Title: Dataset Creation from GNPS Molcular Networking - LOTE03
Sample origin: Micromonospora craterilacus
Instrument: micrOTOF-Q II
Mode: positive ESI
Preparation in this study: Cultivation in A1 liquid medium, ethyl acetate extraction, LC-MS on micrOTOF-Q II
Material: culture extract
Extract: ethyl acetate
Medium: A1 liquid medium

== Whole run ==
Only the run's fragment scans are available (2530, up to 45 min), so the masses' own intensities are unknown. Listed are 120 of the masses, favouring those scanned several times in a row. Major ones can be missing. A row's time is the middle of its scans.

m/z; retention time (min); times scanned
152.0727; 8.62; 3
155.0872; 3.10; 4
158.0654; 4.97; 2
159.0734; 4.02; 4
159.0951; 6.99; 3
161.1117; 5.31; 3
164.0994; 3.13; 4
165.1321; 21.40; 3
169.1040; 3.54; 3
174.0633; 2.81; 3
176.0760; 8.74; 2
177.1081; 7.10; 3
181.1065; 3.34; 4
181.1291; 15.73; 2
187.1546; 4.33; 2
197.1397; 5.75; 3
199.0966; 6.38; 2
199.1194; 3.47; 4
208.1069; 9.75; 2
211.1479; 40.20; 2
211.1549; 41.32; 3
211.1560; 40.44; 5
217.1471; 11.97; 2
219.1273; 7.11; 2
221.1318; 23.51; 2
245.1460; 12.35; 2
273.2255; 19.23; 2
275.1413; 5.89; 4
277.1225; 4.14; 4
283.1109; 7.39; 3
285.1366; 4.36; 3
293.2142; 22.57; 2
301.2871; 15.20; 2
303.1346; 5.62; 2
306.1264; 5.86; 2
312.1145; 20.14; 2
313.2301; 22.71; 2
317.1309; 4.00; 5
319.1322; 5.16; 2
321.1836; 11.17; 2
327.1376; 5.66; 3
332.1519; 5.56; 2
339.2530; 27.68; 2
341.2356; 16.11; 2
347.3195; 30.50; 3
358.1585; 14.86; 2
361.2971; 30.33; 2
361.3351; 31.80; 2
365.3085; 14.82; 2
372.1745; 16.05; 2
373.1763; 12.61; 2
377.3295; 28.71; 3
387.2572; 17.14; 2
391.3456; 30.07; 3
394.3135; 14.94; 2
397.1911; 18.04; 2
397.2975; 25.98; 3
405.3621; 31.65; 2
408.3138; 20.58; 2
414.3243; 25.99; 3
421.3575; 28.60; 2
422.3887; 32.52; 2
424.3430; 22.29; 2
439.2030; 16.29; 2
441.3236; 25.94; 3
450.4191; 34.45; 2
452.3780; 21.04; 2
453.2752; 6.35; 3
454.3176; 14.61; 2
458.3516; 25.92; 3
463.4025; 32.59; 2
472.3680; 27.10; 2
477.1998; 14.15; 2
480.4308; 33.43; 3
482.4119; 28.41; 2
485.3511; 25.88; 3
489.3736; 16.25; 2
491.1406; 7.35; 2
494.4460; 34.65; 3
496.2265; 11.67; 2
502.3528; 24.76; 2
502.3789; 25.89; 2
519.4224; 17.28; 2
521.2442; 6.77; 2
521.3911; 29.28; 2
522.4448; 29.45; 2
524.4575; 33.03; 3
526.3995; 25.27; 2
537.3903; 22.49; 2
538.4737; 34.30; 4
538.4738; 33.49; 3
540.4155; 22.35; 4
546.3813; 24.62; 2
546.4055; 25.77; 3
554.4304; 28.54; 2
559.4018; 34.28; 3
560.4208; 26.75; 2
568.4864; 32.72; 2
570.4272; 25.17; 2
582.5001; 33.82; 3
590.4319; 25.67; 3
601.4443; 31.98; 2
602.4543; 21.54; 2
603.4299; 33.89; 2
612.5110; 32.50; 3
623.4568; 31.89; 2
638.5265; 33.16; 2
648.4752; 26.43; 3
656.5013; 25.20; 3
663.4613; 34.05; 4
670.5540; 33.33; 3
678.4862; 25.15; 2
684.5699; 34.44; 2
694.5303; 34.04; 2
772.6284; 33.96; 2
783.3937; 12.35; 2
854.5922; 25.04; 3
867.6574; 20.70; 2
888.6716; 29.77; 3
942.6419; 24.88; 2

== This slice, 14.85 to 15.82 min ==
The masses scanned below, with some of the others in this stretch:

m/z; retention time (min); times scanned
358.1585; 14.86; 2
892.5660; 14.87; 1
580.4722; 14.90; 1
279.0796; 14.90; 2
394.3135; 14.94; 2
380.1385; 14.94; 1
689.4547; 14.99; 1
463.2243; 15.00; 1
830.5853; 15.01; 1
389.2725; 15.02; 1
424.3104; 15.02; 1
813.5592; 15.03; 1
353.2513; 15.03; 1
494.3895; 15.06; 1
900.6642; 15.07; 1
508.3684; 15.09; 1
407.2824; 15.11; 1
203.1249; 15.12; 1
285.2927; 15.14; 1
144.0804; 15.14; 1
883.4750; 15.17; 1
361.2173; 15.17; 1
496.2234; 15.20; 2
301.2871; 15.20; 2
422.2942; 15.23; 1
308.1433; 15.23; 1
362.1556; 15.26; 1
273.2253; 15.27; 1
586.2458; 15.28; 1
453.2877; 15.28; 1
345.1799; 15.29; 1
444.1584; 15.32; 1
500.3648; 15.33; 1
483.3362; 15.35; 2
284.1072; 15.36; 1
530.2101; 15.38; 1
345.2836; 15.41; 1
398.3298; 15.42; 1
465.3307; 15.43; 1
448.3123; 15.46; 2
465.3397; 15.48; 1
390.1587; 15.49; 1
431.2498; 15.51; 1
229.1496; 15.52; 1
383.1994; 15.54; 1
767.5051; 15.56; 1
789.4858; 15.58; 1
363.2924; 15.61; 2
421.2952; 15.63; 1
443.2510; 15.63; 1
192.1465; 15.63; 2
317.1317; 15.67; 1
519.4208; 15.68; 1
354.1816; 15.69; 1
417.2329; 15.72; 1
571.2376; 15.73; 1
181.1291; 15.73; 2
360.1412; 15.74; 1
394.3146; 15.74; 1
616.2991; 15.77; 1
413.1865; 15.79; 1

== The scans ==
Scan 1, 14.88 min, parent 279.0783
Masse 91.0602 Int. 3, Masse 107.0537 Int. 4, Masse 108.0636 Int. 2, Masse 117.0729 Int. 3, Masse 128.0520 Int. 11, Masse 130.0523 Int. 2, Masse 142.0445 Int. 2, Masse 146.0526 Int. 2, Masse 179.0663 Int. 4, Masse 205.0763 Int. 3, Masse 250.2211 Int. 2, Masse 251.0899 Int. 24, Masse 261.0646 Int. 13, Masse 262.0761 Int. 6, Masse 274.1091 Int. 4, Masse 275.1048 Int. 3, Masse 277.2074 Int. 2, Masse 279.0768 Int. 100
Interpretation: Best ion formula, uncertain: C16H11N2O3+. A better scan would help confirm this.

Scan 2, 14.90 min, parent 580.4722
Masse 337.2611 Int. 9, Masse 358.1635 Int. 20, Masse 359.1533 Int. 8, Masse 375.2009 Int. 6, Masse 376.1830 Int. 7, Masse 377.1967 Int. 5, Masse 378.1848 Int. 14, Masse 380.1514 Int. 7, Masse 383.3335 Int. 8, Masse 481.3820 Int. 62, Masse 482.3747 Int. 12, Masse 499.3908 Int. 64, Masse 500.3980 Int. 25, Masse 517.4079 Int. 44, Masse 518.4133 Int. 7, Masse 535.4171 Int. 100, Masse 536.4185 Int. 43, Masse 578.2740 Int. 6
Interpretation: Losses from the precursor: C2H7N to 535.4171. Formula candidates: C38H62NO3+ 0.21.

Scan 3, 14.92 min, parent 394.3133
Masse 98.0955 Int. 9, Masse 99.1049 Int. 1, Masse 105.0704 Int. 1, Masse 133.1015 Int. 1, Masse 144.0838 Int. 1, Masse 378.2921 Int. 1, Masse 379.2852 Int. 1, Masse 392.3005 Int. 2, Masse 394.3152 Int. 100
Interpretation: C27H40NO+; most likely C27H39NO as [M+H]+. No structure assigned. Confidence 0.73.
Assigned peaks: 394.3152 C27H40NO+ (precursor); 133.1015 C10H13+; 105.0704 C8H9+; 98.0955 C6H12N+

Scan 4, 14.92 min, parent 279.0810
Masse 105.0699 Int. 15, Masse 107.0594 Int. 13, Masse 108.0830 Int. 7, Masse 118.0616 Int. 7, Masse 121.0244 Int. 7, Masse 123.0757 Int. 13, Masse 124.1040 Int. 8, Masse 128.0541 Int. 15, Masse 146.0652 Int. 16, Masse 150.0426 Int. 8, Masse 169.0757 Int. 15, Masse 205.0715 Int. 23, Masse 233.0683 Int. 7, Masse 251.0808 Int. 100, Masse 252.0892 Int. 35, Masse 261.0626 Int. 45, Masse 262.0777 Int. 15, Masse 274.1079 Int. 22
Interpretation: Best ion formula, uncertain: C16H11N2O3+. A better scan would help confirm this.

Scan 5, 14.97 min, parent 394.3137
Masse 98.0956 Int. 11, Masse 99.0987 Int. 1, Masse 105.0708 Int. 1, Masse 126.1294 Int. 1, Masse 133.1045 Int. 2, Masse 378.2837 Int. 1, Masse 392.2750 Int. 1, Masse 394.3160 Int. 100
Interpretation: C27H40NO+; most likely C27H39NO as [M+H]+. No structure assigned. Confidence 0.77.
Assigned peaks: 378.2837 C26H36NO+ loss of CH4; 126.1294 C8H16N+; 105.0708 C8H9+; 98.0956 C6H12N+

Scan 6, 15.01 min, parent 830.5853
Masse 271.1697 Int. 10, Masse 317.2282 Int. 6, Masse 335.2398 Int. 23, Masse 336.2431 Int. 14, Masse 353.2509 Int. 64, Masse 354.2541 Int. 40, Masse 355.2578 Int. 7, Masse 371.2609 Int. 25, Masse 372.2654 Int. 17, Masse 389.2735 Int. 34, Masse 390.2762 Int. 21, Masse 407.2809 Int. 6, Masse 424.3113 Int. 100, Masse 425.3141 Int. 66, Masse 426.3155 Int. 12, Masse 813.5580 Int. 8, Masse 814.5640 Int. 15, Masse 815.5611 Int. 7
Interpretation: Best ion formula, uncertain: C48H80NO10+. Another ion of the same compound would help confirm this. Confidence 0.60.
Assigned peaks: 813.5580 C48H77O10+ loss of NH3; 407.2809 C24H39O5+; 371.2609 C24H35O3+; 317.2282 C24H29+; 271.1697 C18H23O2+

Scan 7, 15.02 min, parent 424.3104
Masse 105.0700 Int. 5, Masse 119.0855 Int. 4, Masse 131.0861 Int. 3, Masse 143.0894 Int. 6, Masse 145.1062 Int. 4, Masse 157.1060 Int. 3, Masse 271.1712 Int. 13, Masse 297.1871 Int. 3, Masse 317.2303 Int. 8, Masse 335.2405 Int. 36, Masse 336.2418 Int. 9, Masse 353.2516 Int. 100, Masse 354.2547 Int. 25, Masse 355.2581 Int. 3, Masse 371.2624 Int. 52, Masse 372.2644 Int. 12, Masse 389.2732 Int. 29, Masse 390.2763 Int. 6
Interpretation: [M+NH4]+ of C24H38O5; best candidate, uncertain: 7-Ketodeoxycholic acid, CC(CCC(=O)O)C1CCC2C3C(=O)CC4CC(O)CCC4(C)C3CC(O)C12C. Confidence 0.63. Likely class: Steroids and steroid derivatives.
Possible structures for C24H38O5 [M+NH4]+ (probability): 0.63 7-Ketodeoxycholic acid, CC(CCC(=O)O)C1CCC2C3C(=O)CC4CC(O)CCC4(C)C3CC(O)C12C; 0.37 something else
Assigned peaks: 389.2732 C24H37O4+ loss of H2O + NH3; 371.2624 C24H35O3+ loss of 2 H2O + NH3; 353.2516 C24H33O2+; 335.2405 C24H31O+; 317.2303 C17H33O5+; 105.0700 C8H9+

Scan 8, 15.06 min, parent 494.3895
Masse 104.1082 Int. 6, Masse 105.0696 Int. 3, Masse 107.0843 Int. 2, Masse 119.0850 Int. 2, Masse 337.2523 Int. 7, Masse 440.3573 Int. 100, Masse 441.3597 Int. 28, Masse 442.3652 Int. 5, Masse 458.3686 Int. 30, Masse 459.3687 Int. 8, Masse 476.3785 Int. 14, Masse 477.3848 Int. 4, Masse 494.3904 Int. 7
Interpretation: Losses from the precursor: H2O to 476.3785, 2 H2O to 458.3686, 3 H2O to 440.3573. By mass alone: 104.1082 C5H14NO+.

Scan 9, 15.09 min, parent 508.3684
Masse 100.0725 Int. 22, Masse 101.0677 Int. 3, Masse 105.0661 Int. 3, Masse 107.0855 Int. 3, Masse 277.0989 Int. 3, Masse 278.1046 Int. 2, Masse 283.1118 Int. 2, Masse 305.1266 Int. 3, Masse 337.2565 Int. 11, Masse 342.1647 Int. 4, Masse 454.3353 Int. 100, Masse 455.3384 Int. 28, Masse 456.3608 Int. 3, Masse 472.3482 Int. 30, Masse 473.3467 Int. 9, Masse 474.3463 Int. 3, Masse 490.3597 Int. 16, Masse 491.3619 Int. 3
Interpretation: Likely Val-CA, CC(C)C(NC(=O)CCC(C)C1CCC2C3C(O)CC4CC(O)CCC4(C)C3CC(O)C12C)C(=O)O or a close isomer (C29H49NO6, [M+H]+). Confidence 0.71.
Assigned peaks: 472.3482 C29H46NO4+ loss of 2 H2O; 454.3353 C29H44NO3+ loss of 3 H2O; 337.2565 C17H37O6+

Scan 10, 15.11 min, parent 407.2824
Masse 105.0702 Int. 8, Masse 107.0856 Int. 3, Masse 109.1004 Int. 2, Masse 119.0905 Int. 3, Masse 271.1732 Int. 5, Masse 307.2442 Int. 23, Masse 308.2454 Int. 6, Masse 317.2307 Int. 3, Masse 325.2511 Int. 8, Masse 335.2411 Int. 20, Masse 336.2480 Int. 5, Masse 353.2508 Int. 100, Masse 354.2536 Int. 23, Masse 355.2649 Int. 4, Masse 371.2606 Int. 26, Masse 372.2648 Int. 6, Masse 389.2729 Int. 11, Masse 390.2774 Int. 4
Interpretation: Likely 3-alpha-7-beta-12-keto, CC(CCC(=O)O)C1CCC2C3C(O)CC4CC(O)CCC4(C)C3CC(=O)C12C or a close isomer (C24H38O5, [M+H]+). Confidence 0.87. Likely class: Steroids and steroid derivatives.
Possible structures for C24H38O5 [M+H]+ (probability): 0.39 3-alpha-7-beta-12-keto, CC(CCC(=O)O)C1CCC2C3C(O)CC4CC(O)CCC4(C)C3CC(=O)C12C; 0.04 3alpha,12beta-Dihydroxy-11-oxo-5beta-cholan-24-oic Acid, CC(CCC(=O)O)C1CCC2C3CCC4CC(O)CCC4(C)C3C(=O)C(O)C12C; 0.03 3alpha,9alpha-Dihydroxy-11-oxo-5beta-cholan-24-oic Acid, CC(CCC(=O)O)C1CCC2C3CCC4CC(O)CCC4(C)C3(O)C(=O)CC12C; 0.03 CC(CCC(=O)O)C1CCC2C3C(O)C(=O)C4CC(O)CCC4(C)C3CCC12C; 0.51 something else
Assigned peaks: 389.2729 C24H37O4+ loss of H2O; 371.2606 C24H35O3+ loss of 2 H2O; 353.2508 C24H33O2+ loss of 3 H2O; 335.2411 C24H31O+; 325.2511 C23H33O+; 307.2442 C23H31+; 105.0702 C8H9+

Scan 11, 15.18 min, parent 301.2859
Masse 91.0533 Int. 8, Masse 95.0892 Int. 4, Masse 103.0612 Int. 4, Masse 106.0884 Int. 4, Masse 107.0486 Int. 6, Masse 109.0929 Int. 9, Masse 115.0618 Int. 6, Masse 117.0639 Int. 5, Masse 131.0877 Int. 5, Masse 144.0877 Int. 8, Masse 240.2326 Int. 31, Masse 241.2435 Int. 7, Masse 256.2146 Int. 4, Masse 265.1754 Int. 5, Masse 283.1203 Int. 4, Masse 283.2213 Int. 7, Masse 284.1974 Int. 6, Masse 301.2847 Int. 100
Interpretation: Best ion formula, uncertain: C17H37N2O2+.

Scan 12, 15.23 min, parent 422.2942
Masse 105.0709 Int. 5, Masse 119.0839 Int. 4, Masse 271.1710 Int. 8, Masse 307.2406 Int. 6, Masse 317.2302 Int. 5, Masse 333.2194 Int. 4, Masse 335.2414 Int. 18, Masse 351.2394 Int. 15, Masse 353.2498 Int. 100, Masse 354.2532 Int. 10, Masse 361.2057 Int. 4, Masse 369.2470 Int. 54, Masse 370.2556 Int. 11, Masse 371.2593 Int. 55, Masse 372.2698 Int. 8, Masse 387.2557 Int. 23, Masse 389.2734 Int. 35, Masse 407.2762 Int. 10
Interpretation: C24H40NO5+; most likely C24H36O5 as [M+NH4]+. No structure assigned.

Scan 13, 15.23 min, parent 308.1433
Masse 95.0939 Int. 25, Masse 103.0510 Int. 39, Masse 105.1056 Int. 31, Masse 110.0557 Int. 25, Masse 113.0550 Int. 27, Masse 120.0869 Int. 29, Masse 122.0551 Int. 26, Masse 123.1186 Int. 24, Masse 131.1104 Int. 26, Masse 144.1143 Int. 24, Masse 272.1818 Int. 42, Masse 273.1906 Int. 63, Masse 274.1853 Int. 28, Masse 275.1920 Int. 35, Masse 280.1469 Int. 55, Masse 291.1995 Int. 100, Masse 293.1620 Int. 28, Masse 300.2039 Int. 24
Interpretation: Losses from the precursor: CO to 280.1469. By mass alone: 123.1186 C9H15+.

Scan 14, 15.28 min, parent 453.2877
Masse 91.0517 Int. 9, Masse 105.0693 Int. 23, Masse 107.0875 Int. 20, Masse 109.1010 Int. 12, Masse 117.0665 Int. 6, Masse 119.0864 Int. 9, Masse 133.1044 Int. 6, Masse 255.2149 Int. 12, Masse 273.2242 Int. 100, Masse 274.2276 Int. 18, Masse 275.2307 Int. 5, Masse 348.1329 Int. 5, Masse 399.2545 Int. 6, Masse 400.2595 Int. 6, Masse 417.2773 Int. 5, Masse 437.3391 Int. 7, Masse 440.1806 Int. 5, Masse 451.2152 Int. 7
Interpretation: Best ion formula, uncertain: C25H41O7+. Confidence 0.63.
Possible structures for C25H40O7 [M+H]+ (probability): 0.19 epiandrosterone 3-glucoside, CC12CCC3C(CCC4CC(OC5OC(CO)C(O)C(O)C5O)CCC43C)C1CCC2=O; 0.81 something else
Assigned peaks: 399.2545 C25H35O4+ loss of 3 H2O; 273.2242 C19H29O+; 119.0864 C9H11+; 109.1010 C8H13+; 107.0875 C8H11+; 105.0693 C8H9+

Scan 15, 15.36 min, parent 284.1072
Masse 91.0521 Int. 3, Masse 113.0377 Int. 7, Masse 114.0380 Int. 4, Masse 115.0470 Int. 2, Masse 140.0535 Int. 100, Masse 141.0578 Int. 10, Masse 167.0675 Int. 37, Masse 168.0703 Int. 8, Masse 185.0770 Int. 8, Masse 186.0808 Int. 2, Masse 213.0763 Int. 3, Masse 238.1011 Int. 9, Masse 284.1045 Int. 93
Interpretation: Formula candidates: C12H18N3O3S+ 0.74. The first would be C12H17N3O3S as [M+H]+. Under C12H18N3O3S+: assigned product ions: 238.1011 C11H16N3OS+, 140.0535 C7H10NS+, 114.0380 C5H8NS+, 113.0377 C9H5+.

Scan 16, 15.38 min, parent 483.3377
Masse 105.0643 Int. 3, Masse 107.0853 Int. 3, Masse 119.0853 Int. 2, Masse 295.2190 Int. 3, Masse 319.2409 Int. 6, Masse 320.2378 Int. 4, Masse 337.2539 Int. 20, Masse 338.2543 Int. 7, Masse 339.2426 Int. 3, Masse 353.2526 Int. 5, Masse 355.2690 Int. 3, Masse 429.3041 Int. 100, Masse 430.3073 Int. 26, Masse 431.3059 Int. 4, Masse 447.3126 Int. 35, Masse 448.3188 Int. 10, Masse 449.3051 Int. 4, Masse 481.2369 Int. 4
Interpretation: C27H47O7+; most likely C27H46O7 as [M+H]+. No structure assigned. Confidence 0.96. Likely class: Steroids and steroid derivatives.
Possible structures for C27H46O7 [M+H]+ (probability): 0.09 CC(CCC(=O)OCC(O)CO)C1CCC2C3C(O)CC4CC(O)CCC4(C)C3CC(O)C12C (in silico); 0.03 CC(CCC(=O)OC(CO)CO)C1CCC2C3C(O)CC4CC(O)CCC4(C)C3CC(O)C12C (in silico); 0.88 something else
Assigned peaks: 447.3126 C27H43O5+ loss of 2 H2O; 429.3041 C27H41O4+ loss of 3 H2O; 353.2526 C17H37O7+; 337.2539 C24H33O+; 319.2409 C24H31+

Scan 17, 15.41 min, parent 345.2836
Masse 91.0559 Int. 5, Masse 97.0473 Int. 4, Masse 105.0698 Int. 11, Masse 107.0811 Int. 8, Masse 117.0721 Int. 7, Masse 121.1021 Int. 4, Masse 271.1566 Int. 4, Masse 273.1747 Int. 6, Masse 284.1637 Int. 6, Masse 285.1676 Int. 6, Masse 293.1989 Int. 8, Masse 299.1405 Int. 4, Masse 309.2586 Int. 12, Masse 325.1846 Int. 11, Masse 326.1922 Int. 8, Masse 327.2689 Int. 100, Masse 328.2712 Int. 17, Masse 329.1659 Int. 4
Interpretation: Formula candidates: C20H41O2S+ 0.43.

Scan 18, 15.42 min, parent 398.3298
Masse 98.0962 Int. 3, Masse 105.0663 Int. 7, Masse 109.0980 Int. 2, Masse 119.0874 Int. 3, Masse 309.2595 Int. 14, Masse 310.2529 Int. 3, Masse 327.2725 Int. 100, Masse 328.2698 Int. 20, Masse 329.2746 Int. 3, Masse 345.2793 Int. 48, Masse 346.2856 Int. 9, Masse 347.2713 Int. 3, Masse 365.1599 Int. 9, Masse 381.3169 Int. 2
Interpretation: Best ion formula, uncertain: C23H44NO4+. Confidence 0.67.
Assigned peaks: 345.2793 C23H37O2+ loss of 2 H2O + NH3; 327.2725 C23H35O+; 309.2595 C23H33+

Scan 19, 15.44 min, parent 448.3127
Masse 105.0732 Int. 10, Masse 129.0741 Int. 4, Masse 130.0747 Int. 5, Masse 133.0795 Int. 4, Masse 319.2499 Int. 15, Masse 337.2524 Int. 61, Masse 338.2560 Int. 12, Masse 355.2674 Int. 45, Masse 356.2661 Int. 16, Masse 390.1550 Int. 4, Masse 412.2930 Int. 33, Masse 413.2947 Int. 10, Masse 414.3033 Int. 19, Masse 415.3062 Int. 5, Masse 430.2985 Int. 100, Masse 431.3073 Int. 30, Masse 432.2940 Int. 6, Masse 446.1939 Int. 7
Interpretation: Ion formula C26H42NO5+; adduct and structure open. Confidence 0.96. Likely class: Steroids and steroid derivatives. A better scan would help confirm this.
Assigned peaks: 430.2985 C26H40NO4+ loss of H2O; 355.2674 C24H35O2+ loss of C2H7NO3; 337.2524 C24H33O+; 319.2499 C17H35O5+

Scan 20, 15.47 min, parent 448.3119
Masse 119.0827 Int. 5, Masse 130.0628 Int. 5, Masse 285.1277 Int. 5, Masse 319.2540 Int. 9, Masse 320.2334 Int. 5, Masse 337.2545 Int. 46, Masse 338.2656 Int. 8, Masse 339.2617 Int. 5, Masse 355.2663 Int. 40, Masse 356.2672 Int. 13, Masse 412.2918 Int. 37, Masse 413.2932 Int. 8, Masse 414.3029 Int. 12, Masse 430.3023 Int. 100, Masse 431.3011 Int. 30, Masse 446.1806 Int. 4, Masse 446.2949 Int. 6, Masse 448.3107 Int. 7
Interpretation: Ion formula C26H42NO5+; adduct and structure open. A better scan would help confirm this.

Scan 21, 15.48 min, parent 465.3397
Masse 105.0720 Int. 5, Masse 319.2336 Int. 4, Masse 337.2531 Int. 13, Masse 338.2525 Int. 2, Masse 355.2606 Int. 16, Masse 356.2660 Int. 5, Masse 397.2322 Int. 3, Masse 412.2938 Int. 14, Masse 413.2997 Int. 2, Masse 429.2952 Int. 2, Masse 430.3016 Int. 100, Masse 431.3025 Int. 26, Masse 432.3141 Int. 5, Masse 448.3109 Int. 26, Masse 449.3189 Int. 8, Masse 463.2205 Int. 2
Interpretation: Losses from the precursor: NH3 to 448.3109, H2O + NH3 to 430.3016.

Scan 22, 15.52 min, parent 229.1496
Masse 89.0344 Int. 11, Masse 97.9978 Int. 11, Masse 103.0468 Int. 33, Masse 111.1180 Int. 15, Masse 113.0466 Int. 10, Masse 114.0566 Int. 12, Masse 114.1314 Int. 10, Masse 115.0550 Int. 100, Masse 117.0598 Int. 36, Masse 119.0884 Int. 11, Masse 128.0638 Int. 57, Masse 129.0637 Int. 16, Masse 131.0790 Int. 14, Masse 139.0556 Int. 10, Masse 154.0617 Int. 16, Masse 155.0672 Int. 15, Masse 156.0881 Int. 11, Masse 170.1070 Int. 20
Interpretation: By mass alone: 111.1180 C8H15+.

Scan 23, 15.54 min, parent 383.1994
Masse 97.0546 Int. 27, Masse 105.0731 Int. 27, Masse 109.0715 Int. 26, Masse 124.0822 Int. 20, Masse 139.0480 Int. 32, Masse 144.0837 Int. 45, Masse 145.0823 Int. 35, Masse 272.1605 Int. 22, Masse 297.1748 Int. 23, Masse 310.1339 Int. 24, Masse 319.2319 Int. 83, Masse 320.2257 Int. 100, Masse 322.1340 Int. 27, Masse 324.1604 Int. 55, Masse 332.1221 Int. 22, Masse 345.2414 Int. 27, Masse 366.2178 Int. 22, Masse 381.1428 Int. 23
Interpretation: No confident match or formula.

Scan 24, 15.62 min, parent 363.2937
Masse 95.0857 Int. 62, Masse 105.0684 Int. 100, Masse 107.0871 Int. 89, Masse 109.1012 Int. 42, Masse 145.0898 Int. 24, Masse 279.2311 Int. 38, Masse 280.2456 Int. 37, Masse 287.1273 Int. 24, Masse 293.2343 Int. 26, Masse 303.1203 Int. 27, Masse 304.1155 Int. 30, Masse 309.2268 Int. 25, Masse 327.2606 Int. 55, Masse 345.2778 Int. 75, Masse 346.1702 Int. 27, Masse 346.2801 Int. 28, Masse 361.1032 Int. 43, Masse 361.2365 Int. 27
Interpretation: Best ion formula, uncertain: C23H39O3+. Much of the strong signal is not assigned to this ion.

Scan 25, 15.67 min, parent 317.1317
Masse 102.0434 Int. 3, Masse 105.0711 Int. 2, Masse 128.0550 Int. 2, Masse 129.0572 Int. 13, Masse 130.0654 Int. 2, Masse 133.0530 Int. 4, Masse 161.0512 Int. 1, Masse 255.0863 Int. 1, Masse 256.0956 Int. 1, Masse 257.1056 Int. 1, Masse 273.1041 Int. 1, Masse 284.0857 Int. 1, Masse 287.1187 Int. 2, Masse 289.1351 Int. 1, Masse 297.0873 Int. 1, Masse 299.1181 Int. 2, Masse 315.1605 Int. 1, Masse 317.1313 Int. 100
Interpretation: Losses from the precursor: H2O to 299.1181, CH2O to 287.1187. Formula candidates: C17H18FN2O3+ 0.62. The first would be C17H17FN2O3 as [M+H]+. Under C17H18FN2O3+: assigned ions: 299.1181 C17H16FN2O2+, 289.1351 C16H18FN2O2+, 287.1187 C16H16FN2O2+, 273.1041 C15H14FN2O2+, 256.0956 C15H14NO3+, 161.0512 C9H6FN2+.

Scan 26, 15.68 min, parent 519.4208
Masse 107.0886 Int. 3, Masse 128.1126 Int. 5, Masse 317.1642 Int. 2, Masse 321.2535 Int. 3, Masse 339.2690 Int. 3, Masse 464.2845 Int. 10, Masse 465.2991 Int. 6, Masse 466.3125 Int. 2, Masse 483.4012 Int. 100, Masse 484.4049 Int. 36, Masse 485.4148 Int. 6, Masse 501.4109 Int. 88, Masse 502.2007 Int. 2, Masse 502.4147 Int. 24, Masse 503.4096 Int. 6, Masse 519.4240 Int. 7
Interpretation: Losses from the precursor: H2O to 501.4109, 2 H2O to 483.4012. Formula candidates: C36H55O2+ 0.88. Under C36H55O2+: peaks explained: 501.4109 C36H53O+, 483.4012 C36H51+.

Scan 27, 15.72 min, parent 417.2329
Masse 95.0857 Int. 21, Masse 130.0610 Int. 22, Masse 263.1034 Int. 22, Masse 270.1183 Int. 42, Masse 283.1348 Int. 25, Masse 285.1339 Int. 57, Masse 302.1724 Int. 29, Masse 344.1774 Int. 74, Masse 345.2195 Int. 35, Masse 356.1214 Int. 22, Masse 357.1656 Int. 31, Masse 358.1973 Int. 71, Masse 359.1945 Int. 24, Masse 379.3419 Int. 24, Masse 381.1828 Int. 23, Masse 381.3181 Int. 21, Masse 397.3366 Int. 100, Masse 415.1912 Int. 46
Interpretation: No confident match or formula.

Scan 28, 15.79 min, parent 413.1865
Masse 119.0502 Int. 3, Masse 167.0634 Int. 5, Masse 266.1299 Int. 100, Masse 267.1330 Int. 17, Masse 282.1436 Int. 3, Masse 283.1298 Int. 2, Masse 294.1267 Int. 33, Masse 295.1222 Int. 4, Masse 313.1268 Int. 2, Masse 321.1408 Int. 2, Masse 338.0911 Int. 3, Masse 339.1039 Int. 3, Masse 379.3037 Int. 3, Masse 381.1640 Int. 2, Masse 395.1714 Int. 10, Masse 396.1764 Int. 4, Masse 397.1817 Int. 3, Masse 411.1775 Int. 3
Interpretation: Best ion formula, uncertain: C21H25N4O5+. Confidence 0.57.
Assigned peaks: 395.1714 C21H23N4O4+ loss of H2O; 294.1267 C17H16N3O2+; 266.1299 C16H16N3O+

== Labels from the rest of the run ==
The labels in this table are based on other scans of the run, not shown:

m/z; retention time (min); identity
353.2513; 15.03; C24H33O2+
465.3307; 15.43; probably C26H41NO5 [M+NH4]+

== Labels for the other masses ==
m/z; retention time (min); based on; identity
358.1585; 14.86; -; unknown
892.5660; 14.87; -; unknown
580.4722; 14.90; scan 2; unknown
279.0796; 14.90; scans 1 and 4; tentatively C16H11N2O3+
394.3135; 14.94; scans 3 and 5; probably C27H39NO [M+H]+
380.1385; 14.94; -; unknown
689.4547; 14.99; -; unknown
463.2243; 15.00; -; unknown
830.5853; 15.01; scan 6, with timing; probably [2M+NH4]+ of the molecule that gives 424.3104 (tentatively 7-Ketodeoxycholic acid)
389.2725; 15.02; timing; probably [M+H-H2O]+ of the molecule that gives 424.3104 (tentatively 7-Ketodeoxycholic acid)
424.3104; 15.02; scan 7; tentatively 7-Ketodeoxycholic acid, C24H38O5 [M+NH4]+
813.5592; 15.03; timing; probably [2M+H]+ of the molecule that gives 424.3104 (tentatively 7-Ketodeoxycholic acid)
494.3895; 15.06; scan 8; unknown
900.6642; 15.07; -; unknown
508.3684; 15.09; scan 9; likely Val-CA or an isomer, C29H49NO6 [M+H]+
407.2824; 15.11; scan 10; likely 3-alpha-7-beta-12-keto or an isomer, C24H38O5 [M+H]+
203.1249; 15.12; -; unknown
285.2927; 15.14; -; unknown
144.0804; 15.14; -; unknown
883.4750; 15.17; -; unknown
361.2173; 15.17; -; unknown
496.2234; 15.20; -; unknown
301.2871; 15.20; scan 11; tentatively C17H37N2O2+
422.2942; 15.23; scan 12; probably C24H36O5 [M+NH4]+
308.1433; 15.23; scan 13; unknown
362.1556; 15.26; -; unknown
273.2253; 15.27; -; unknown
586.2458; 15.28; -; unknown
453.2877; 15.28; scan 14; tentatively C25H41O7+
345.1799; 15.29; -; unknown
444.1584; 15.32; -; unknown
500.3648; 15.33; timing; probably [M+NH4]+ of the molecule that gives 483.3362 (C27H46O7)
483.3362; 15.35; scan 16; probably C27H46O7 [M+H]+
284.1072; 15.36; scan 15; unknown
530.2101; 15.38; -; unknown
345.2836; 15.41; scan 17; unknown
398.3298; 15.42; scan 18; tentatively C23H44NO4+
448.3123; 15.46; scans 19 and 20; probably C26H42NO5+
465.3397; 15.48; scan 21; unknown
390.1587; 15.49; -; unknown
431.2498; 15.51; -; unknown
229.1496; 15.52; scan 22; unknown
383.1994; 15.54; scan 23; unknown
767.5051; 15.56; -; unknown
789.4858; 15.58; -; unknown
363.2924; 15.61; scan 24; tentatively C23H39O3+ (the spectrum may be mixed)
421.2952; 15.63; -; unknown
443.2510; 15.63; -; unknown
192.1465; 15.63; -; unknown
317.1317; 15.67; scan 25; unknown
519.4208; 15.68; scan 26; unknown
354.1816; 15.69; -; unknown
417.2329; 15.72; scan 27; unknown
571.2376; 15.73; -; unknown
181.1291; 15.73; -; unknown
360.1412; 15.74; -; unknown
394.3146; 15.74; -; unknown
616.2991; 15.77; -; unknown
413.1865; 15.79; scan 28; tentatively C21H25N4O5+

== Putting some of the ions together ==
- At 15.02 min, 4 masses probably come from one molecule, tentatively 7-Ketodeoxycholic acid (C24H38O5): 424.3104 [M+NH4]+, 389.2725 [M+H-H2O]+, 813.5592 [2M+H]+ and 830.5853 [2M+NH4]+.
- At 15.35 min, 2 masses probably come from one molecule, C27H46O7: 483.3362 [M+H]+ and 500.3648 [M+NH4]+.